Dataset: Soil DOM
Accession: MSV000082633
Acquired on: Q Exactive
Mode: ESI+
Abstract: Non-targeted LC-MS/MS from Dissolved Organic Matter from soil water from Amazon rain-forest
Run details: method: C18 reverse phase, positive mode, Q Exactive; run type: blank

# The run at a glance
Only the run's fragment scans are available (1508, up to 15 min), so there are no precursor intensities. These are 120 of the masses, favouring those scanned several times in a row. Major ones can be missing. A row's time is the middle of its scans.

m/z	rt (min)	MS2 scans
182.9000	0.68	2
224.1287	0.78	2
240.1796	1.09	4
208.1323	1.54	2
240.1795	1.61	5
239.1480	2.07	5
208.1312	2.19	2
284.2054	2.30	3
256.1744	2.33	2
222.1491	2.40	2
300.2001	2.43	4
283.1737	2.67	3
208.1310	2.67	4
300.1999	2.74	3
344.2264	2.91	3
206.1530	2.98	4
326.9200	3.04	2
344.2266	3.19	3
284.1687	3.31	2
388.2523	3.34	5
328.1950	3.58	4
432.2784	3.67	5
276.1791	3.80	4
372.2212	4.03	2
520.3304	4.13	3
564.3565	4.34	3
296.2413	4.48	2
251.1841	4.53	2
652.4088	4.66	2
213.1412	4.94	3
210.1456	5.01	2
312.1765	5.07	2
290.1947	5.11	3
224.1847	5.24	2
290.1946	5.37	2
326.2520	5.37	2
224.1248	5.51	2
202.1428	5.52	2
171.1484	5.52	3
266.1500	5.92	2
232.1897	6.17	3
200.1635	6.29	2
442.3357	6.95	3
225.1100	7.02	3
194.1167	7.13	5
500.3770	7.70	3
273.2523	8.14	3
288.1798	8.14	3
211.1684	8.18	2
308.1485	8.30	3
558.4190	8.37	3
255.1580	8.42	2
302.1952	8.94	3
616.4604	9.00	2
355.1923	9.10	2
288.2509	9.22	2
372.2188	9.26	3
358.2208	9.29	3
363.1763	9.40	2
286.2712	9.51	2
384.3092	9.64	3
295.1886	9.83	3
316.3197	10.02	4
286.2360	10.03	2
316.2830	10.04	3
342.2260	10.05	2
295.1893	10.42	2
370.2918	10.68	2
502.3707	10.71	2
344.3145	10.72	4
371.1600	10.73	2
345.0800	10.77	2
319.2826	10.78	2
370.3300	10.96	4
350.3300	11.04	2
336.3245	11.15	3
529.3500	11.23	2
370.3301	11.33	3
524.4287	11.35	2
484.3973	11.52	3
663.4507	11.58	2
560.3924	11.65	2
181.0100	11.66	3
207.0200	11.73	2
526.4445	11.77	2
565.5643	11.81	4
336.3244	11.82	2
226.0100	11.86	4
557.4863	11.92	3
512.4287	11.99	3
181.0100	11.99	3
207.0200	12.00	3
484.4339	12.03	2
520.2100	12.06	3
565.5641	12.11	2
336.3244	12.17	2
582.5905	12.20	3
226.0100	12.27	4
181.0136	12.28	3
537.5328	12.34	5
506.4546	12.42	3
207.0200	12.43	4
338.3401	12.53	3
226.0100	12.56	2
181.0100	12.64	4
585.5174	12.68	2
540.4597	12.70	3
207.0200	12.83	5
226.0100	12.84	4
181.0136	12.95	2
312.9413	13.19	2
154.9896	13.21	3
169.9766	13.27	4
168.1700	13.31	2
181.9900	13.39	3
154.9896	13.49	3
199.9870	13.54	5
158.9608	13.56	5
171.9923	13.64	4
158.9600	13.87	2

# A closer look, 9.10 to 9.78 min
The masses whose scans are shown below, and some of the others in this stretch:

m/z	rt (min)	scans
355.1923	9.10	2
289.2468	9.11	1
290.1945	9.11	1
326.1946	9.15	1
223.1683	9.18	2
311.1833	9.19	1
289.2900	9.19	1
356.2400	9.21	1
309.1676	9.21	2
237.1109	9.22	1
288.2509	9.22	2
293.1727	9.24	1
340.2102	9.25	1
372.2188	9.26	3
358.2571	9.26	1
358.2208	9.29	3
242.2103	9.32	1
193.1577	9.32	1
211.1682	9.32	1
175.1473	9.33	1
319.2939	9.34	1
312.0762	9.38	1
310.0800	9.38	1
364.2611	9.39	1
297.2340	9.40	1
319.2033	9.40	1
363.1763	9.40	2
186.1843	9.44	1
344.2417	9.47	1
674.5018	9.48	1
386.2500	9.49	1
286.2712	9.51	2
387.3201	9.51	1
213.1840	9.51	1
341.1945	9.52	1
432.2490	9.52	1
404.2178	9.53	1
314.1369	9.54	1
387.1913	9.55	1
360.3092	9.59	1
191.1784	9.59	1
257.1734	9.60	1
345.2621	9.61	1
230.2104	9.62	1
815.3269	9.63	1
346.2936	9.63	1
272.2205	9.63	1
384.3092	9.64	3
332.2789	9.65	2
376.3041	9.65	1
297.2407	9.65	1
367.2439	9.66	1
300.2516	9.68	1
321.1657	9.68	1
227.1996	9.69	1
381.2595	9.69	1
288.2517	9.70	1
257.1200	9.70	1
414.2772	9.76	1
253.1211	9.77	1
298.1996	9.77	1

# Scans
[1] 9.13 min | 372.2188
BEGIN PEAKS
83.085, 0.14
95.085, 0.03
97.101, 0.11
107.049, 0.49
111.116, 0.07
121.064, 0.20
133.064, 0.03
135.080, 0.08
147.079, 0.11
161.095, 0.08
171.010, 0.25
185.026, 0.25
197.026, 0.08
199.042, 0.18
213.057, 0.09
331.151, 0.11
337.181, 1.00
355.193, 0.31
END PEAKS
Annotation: Ion formula C19H34NO4S+; adduct and structure open. Confidence 0.98.
Fragment ions: 355.193 C19H31O4S+ (loss of NH3) | 337.181 C19H29O3S+ (loss of H2O + NH3) | 213.057 C10H13O3S+ | 199.042 C9H11O3S+ | 197.026 C9H9O3S+ | 185.026 C8H9O3S+ | 171.010 C7H7O3S+ | 161.095 C11H13O+ | 147.079 C10H11O+ | 135.080 C9H11O+ | 121.064 C8H9O+ | 111.116 C8H15+ | 107.049 C7H7O+ | 97.101 C7H13+ | 83.085 C6H11+

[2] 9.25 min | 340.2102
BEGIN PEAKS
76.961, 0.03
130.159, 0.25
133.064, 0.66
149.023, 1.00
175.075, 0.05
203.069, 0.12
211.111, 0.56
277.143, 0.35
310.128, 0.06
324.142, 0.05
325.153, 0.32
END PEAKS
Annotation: Ion formula probably C18H30NO5+. Confidence 0.78.
Fragment ions: 277.143 C16H21O4+ | 211.111 C15H15O+ | 175.075 C11H11O2+ | 149.023 C8H5O3+ | 133.064 C9H9O+

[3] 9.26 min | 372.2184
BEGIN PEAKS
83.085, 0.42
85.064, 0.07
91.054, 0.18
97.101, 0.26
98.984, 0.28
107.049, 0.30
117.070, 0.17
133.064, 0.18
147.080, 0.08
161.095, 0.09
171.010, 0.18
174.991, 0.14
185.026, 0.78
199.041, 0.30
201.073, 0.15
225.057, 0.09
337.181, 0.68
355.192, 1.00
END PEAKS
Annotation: Ion formula C19H34NO4S+; adduct and structure open. Confidence 0.98.
Fragment ions: 355.192 C19H31O4S+ (loss of NH3) | 337.181 C19H29O3S+ (loss of H2O + NH3) | 201.073 C13H13S+ | 199.041 C9H11O3S+ | 185.026 C8H9O3S+ | 171.010 C7H7O3S+ | 161.095 C11H13O+ | 147.080 C10H11O+ | 133.064 C9H9O+ | 117.070 C9H9+ | 107.049 C7H7O+ | 97.101 C7H13+ | 91.054 C7H7+ | 85.064 C5H9O+ | 83.085 C6H11+

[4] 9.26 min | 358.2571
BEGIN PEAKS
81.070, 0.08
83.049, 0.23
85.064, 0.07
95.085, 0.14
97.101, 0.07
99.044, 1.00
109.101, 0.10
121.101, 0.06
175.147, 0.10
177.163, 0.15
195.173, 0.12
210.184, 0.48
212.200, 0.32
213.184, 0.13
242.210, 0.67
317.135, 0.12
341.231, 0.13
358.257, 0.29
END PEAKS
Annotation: Ion formula probably C19H36NO5+. Confidence 0.86.
Fragment ions: 358.257 precursor | 341.231 C19H33O5+ (loss of NH3) | 242.210 C14H28NO2+ | 213.184 C13H25O2+ | 212.200 C13H26NO+ | 210.184 C13H24NO+ | 195.173 C13H23O+ | 177.163 C13H21+ | 175.147 C13H19+ | 121.101 C9H13+ | 109.101 C8H13+ | 99.044 C5H7O2+ | 97.101 C7H13+ | 95.085 C7H11+ | 85.064 C5H9O+ | 83.049 C5H7O+ | 81.070 C6H9+

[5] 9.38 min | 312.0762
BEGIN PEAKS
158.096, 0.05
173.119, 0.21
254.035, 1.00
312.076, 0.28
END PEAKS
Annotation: Ion formula probably C18H15ClNO2+. Confidence 0.56.
Fragment ions: 312.076 precursor | 254.035 C15H9ClNO+ (loss of C3H6O) | 158.096 C11H12N+

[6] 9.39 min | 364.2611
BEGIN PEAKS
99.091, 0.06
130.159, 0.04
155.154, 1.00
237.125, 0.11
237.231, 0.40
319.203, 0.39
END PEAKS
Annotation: Losses from the precursor: C2H7N to 319.203. Small ions: 155.154 C9H19N2+, 99.091 C5H11N2+.

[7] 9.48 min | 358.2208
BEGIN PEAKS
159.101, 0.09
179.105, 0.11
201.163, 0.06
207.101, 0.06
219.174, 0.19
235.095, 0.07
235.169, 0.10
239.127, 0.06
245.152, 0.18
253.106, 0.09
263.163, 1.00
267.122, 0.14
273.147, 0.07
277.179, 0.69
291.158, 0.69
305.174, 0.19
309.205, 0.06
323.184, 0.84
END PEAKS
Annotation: Ion C18H32NO6+, likely [M+NH4]+ of C18H28O6; structure open. Confidence 1.00.
Fragment ions: 323.184 C18H27O5+ (loss of H2O + NH3) | 305.174 C18H25O4+ (loss of 2 H2O + NH3) | 291.158 C17H23O4+ | 277.179 C17H25O3+ | 273.147 C17H21O3+ | 263.163 C16H23O3+ | 245.152 C16H21O2+ | 239.127 C13H19O4+ | 235.169 C15H23O2+ | 219.174 C15H23O+ | 201.163 C15H21+ | 179.105 C11H15O2+ | 159.101 C8H15O3+

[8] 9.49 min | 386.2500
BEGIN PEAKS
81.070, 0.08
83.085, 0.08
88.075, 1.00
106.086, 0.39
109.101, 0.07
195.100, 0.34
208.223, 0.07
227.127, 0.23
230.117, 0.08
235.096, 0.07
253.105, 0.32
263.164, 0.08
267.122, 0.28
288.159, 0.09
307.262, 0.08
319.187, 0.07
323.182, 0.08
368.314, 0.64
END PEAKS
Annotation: Small ions: 109.101 C8H13+, 106.086 C4H12NO2+, 88.075 C4H10NO+, 83.085 C6H11+, 81.070 C6H9+.

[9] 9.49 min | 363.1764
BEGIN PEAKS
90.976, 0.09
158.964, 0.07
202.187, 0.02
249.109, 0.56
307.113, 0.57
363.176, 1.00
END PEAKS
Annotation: Ion formula C18H28NaO6+; adduct and structure open. Confidence 0.92.
Fragment ions: 363.176 precursor | 307.113 C14H20NaO6+ (loss of C4H8) | 249.109 C12H18NaO4+

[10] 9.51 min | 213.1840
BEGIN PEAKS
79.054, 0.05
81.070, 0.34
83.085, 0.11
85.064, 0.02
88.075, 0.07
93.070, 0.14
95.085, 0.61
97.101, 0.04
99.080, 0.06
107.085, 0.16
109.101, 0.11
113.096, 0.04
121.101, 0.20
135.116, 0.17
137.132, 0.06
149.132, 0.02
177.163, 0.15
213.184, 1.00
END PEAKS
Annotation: Ion C13H25O2+, likely [M+H]+ of C13H24O2; structure open. Confidence 0.89.
Fragment ions: 213.184 precursor | 177.163 C13H21+ (loss of 2 H2O) | 137.132 C10H17+ (loss of C3H8O2) | 135.116 C10H15+ | 113.096 C7H13O+ | 109.101 C8H13+ | 107.085 C8H11+ | 99.080 C6H11O+ | 97.101 C7H13+ | 95.085 C7H11+ | 93.070 C7H9+ | 83.085 C6H11+ | 81.070 C6H9+ | 79.054 C6H7+

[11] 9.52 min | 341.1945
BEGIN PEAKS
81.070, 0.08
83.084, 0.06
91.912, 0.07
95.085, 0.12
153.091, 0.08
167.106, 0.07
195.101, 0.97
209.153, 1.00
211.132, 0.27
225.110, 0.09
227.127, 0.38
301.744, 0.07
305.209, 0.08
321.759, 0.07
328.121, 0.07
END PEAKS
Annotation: Ion C18H29O6+, likely [M+H]+ of C18H28O6; structure open. Confidence 0.87.
Fragment ions: 227.127 C12H19O4+ | 225.110 C12H17O4+ | 211.132 C12H19O3+ | 209.153 C13H21O2+ | 195.101 C11H15O3+ | 167.106 C10H15O2+ | 153.091 C9H13O2+ | 95.085 C7H11+ | 83.084 C6H11+ | 81.070 C6H9+

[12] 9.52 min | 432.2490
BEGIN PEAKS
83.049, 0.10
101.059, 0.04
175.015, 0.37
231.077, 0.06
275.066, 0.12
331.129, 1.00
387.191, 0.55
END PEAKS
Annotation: Ranked ion formulas (unconfirmed): C21H39NO6P+ 0.57. Under C21H39NO6P+: fragments: 387.191 C19H32O6P+, 331.129 C15H24O6P+, 275.066 C11H16O6P+, 231.077 C10H16O4P+, 175.015 C6H8O4P+, 101.059 C5H9O2+, 83.049 C5H7O+. Losses from the precursor: C2H7N to 387.191.

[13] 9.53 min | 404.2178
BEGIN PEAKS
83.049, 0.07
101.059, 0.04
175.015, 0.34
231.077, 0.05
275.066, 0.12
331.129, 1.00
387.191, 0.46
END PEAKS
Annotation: Likely metal adduct ion. Confidence 0.57.

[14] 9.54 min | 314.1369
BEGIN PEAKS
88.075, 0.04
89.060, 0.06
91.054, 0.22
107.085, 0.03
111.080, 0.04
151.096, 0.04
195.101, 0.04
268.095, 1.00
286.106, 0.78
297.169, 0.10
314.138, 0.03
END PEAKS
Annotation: Likely Coumarin 314, CCOC(=O)c1cc2cc3c4c(c2oc1=O)CCCN4CCC3 (C18H19NO4, [M+H]+). Confidence 0.83. Class: Coumarins and derivatives.
Fragment ions: 314.138 precursor | 286.106 C16H16NO4+ (loss of C2H4) | 268.095 C16H14NO3+ (loss of C2H6O) | 91.054 C7H7+ benzyl/tropylium | 88.075 C4H10NO+
Chance of each structure for C18H19NO4 [M+H]+: Coumarin 314, CCOC(=O)c1cc2cc3c4c(c2oc1=O)CCCN4CCC3, p=0.83 | none of these, p=0.17

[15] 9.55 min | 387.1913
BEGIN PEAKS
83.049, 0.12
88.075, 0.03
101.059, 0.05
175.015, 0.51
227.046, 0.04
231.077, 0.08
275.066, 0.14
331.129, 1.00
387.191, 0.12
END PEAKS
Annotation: Ion formula probably C21H27N2O5+.

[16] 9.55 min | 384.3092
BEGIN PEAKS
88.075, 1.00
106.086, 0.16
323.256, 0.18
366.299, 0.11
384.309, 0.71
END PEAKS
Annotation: Ion formula C22H42NO4+; adduct and structure open. Confidence 1.00.
Fragment ions: 384.309 precursor | 366.299 C22H40NO3+ (loss of H2O) | 323.256 C20H35O3+ (loss of C2H7NO) | 106.086 C4H12NO2+ | 88.075 C4H10NO+

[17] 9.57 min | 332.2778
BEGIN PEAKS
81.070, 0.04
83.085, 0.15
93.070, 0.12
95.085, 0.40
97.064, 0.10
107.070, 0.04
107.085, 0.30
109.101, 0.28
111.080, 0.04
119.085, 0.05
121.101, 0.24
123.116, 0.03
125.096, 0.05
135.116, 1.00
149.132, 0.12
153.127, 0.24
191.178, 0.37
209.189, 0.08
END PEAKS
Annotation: Ion C18H38NO4+, likely [M+NH4]+ of C18H34O4; structure open. Confidence 0.89.
Fragment ions: 153.127 C10H17O+ | 149.132 C11H17+ | 135.116 C10H15+ | 125.096 C8H13O+ | 121.101 C9H13+ | 119.085 C9H11+ | 109.101 C8H13+ | 107.085 C8H11+ | 107.070 C4H11O3+ | 97.064 C6H9O+ | 95.085 C7H11+ | 93.070 C7H9+ | 83.085 C6H11+
Chance of each structure for C18H34O4 [M+NH4]+: CC(C)CC(C)(C#CC(C)(CC(C)C)OCCO)OCCO, p=0.29 | none of these, p=0.71

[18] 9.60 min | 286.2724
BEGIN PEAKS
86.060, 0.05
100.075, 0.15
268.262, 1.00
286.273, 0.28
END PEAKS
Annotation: Ion C17H36NO2+, likely [M+H]+ of C17H35NO2; structure open. Confidence 0.89.
Fragment ions: 286.273 precursor | 268.262 C17H34NO+ (loss of H2O) | 100.075 C5H10NO+ | 86.060 C4H8NO+

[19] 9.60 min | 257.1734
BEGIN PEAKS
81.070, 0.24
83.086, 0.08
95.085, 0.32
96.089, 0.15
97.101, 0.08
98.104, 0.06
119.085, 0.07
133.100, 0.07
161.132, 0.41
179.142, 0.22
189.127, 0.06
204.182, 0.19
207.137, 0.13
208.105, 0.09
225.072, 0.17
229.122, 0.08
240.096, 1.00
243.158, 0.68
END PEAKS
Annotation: Ion formula probably C14H25O4+. This ion alone may not settle the call. Confidence 0.90.
Fragment ions: 243.158 C13H23O4+ (loss of CH2) | 207.137 C13H19O2+ | 189.127 C13H17O+ | 179.142 C12H19O+ (loss of C2H6O3) | 161.132 C12H17+ | 133.100 C10H13+ | 119.085 C9H11+ | 97.101 C7H13+ | 95.085 C7H11+ | 83.086 C6H11+ | 81.070 C6H9+

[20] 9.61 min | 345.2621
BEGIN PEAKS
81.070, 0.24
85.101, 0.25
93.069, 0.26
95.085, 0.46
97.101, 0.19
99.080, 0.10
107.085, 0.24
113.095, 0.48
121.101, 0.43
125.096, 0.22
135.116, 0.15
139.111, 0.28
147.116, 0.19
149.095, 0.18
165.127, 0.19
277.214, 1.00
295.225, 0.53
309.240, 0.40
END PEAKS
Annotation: Tentatively the lipid FA 18:1;O3 methyl ester (C19H36O5, [M+H]+). Confidence 0.54.
Fragment ions: 295.225 C18H31O3+ | 277.214 C18H29O2+ | 165.127 C11H17O+ | 149.095 C10H13O+ | 147.116 C11H15+ | 139.111 C9H15O+ | 135.116 C10H15+ | 125.096 C8H13O+ | 121.101 C9H13+ | 113.095 C7H13O+ | 107.085 C8H11+ | 99.080 C6H11O+ | 97.101 C7H13+ | 95.085 C7H11+ | 93.069 C7H9+ | 85.101 C6H13+ | 81.070 C6H9+

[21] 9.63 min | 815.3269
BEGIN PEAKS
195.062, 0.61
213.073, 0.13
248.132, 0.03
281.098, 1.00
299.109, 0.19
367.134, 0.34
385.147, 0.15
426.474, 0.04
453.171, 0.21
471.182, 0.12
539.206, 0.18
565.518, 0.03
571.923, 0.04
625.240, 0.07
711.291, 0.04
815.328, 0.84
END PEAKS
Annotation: Likely CC(O)CC(=O)OC(C)CC(=O)OC(C)CC(=O)OC(C)CC(=O)OC(C)CC(=O)OC(C)CC(=O)OC(C)CC(=O)OC(C)CC(=O)OC(C)CC(=O)O (C36H56O19, [M+Na]+). Confidence 0.78.
Fragment ions: 815.328 precursor | 539.206 C24H36NaO12+ | 471.182 C20H32NaO11+ | 453.171 C20H30NaO10+ | 385.147 C18H25O9+ | 299.109 C12H20NaO7+ | 281.098 C12H18NaO6+ | 213.073 C8H14NaO5+ | 195.062 C8H12NaO4+
Chance of each structure for C36H56O19 [M+Na]+: CC(O)CC(=O)OC(C)CC(=O)OC(C)CC(=O)OC(C)CC(=O)OC(C)CC(=O)OC(C)CC(=O)OC(C)CC(=O)OC(C)CC(=O)OC(C)CC(=O)O, p=0.78 | none of these, p=0.22

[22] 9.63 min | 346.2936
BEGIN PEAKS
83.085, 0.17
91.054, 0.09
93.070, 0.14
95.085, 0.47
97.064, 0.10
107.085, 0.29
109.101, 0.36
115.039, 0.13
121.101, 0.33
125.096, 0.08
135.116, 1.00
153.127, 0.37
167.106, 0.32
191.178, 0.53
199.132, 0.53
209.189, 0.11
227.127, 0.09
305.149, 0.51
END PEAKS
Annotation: Ion formula C19H40NO4+; adduct and structure open. A better scan would help confirm this. Confidence 0.95.
Fragment ions: 167.106 C10H15O2+ | 153.127 C10H17O+ | 135.116 C10H15+ | 125.096 C8H13O+ | 121.101 C9H13+ | 115.039 C5H7O3+ | 109.101 C8H13+ | 107.085 C8H11+ | 97.064 C6H9O+ | 95.085 C7H11+ | 93.070 C7H9+ | 91.054 C7H7+ | 83.085 C6H11+

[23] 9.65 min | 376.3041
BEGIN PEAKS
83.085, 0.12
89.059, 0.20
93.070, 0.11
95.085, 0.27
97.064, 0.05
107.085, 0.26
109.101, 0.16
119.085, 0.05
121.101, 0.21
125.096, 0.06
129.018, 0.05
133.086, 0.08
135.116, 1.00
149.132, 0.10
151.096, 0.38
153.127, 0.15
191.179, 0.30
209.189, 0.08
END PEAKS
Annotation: Ion C20H42NO5+, likely [M+NH4]+ of C20H38O5; structure open. Confidence 0.89.
Fragment ions: 191.179 C14H23+ | 153.127 C10H17O+ | 151.096 C6H15O4+ | 149.132 C11H17+ | 135.116 C10H15+ | 129.018 C5H5O4+ | 125.096 C8H13O+ | 121.101 C9H13+ | 119.085 C9H11+ | 109.101 C8H13+ | 107.085 C8H11+ | 97.064 C6H9O+ | 95.085 C7H11+ | 93.070 C7H9+ | 83.085 C6H11+

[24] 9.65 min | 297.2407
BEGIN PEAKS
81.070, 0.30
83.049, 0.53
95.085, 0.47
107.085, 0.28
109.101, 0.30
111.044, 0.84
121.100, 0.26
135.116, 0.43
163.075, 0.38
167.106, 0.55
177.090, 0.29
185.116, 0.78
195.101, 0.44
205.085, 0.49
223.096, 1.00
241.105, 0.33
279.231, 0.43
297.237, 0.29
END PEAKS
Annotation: Ion formula C18H33O3+; adduct and structure open. A better scan would help confirm this. Confidence 0.94.
Fragment ions: 279.231 C18H31O2+ (loss of H2O) | 185.116 C10H17O3+ | 167.106 C10H15O2+ | 135.116 C10H15+ | 121.100 C9H13+ | 111.044 C6H7O2+ | 109.101 C8H13+ | 107.085 C8H11+ | 95.085 C7H11+ | 83.049 C5H7O+ | 81.070 C6H9+

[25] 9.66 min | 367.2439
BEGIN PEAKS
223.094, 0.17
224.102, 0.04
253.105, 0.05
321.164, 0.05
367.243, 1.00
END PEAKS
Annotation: Comes out with scan 20, and together they fit one molecule, C19H36O5, as [M+H]+ there and [M+Na]+ here. So this ion is probably C19H36NaO5+.
Fragment ions: 367.243 precursor | 223.094 C10H16NaO4+
Chance of each structure for C19H36O5 [M+Na]+: bempedoic acid, CC(C)(CCCCCC(O)CCCCCC(C)(C)C(=O)O)C(=O)O, p=0.37 | none of these, p=0.63

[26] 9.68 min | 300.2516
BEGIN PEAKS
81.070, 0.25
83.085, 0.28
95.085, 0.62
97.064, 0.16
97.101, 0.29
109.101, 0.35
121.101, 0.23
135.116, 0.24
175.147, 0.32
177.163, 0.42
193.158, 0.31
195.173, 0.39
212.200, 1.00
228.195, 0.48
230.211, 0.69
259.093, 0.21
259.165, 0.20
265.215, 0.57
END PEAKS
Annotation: Ion formula probably C17H34NO3+. Confidence 0.65.
Fragment ions: 265.215 C17H29O2+ (loss of H2O + NH3) | 230.211 C13H28NO2+ (loss of C4H6O) | 228.195 C13H26NO2+ (loss of C4H8O) | 212.200 C13H26NO+ (loss of C4H8O2) | 195.173 C13H23O+ | 135.116 C10H15+ | 121.101 C9H13+ | 109.101 C8H13+ | 97.101 C7H13+ | 97.064 C6H9O+ | 95.085 C7H11+ | 83.085 C6H11+ | 81.070 C6H9+

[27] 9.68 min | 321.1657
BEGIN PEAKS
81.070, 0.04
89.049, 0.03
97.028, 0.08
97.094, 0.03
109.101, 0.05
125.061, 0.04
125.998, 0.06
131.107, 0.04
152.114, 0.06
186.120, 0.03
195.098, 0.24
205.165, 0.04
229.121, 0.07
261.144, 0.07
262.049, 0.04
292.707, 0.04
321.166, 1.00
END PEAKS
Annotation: Ion formula probably C16H26NaO5+. Confidence 0.64.
Fragment ions: 321.166 precursor | 229.121 C15H17O2+ | 195.098 C9H16NaO3+ | 131.107 C7H15O2+ | 109.101 C8H13+ | 97.028 C5H5O2+ | 81.070 C6H9+

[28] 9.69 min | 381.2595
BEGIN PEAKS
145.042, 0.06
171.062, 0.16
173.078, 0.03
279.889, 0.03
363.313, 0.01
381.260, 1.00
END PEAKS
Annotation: Comes out with scan 23, and the two masses fit one molecule, C20H38O5, as [M+NH4]+ there and [M+Na]+ here. So this ion is probably C20H38NaO5+.
Fragment ions: 381.260 precursor | 173.078 C6H14NaO4+ | 171.062 C6H12NaO4+

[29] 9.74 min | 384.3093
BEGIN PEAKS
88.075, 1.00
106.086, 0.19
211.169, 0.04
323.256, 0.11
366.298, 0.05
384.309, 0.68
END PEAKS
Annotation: Ion formula C22H42NO4+; adduct and structure open. Confidence 1.00. Class: Fatty Acyls.
Fragment ions: 384.309 precursor | 366.298 C22H40NO3+ (loss of H2O) | 323.256 C20H35O3+ (loss of C2H7NO) | 106.086 C4H12NO2+ | 88.075 C4H10NO+

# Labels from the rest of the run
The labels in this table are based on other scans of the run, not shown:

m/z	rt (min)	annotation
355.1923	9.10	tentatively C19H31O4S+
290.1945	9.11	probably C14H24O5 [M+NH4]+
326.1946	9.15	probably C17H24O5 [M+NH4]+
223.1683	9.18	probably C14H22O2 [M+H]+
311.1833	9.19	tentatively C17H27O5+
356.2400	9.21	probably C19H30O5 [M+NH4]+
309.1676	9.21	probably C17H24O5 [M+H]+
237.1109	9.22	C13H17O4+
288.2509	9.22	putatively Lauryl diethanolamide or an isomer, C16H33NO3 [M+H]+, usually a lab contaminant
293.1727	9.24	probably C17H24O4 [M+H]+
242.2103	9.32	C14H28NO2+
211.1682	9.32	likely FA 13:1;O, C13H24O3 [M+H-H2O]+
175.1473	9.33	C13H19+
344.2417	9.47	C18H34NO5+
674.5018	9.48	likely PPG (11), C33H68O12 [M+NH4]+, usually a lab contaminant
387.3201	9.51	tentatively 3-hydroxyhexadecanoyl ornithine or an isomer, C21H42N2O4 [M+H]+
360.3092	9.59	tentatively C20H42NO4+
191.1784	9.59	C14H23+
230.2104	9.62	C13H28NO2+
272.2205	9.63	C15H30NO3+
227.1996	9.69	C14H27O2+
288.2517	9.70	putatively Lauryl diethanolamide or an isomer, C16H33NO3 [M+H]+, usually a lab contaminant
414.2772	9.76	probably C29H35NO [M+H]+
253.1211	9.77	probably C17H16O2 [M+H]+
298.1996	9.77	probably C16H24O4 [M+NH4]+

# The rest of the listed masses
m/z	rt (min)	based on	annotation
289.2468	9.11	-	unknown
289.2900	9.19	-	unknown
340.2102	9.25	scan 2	tentatively C18H30NO5+
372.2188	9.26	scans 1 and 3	C19H34NO4S+
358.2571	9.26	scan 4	tentatively C19H36NO5+
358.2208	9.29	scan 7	probably C18H28O6 [M+NH4]+
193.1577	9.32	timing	probably [M+H-2H2O]+ of the molecule that gives 211.1682 (likely FA 13:1;O)
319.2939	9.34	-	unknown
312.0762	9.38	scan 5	tentatively C18H15ClNO2+
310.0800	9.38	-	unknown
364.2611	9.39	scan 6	unknown
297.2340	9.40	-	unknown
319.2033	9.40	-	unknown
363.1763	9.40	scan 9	C18H28NaO6+
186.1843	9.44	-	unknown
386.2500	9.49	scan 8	unknown
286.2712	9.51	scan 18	probably C17H35NO2 [M+H]+
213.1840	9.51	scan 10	probably C13H24O2 [M+H]+
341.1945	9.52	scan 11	probably C18H28O6 [M+H]+
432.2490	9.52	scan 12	unknown
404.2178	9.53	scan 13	probably a metal adduct ion
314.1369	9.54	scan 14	likely Coumarin 314, C18H19NO4 [M+H]+, usually a lab contaminant
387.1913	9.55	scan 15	tentatively C21H27N2O5+
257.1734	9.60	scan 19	tentatively C14H25O4+
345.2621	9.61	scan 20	tentatively FA 18:1;O3 methyl ester, C19H36O5 [M+H]+
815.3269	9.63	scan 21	likely CC(O)CC(=O)OC(C)CC(=O)OC(C)CC(=O)OC(C)CC(=O)OC(C)CC(=O)OC(C)CC(=O)OC(C)CC(=O)OC(C)CC(=O)OC(C)CC(=O)O, C36H56O19 [M+Na]+, usually a lab contaminant
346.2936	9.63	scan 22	probably C19H40NO4+
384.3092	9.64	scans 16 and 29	C22H42NO4+
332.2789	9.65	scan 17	probably C18H34O4 [M+NH4]+
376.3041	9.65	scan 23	probably C20H38O5 [M+NH4]+
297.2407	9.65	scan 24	probably C18H33O3+
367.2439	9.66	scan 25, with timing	probably [M+Na]+ of the molecule that gives 345.2621 (tentatively FA 18:1;O3 methyl ester)
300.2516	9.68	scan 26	tentatively C17H34NO3+
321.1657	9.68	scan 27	tentatively C16H26NaO5+
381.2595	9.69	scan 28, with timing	probably [M+Na]+ of the molecule that gives 376.3041 (C20H38O5)
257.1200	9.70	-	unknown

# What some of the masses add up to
- At 9.32 min, 2 masses probably come from one molecule, likely FA 13:1;O (C13H24O3): 211.1682 [M+H-H2O]+ and 193.1577 [M+H-2H2O]+.
- At 9.61 min, 2 masses probably come from one molecule, tentatively FA 18:1;O3 methyl ester (C19H36O5): 345.2621 [M+H]+ and 367.2439 [M+Na]+.
- At 9.65 min, 2 masses probably come from one molecule, C20H38O5: 376.3041 [M+NH4]+ and 381.2595 [M+Na]+.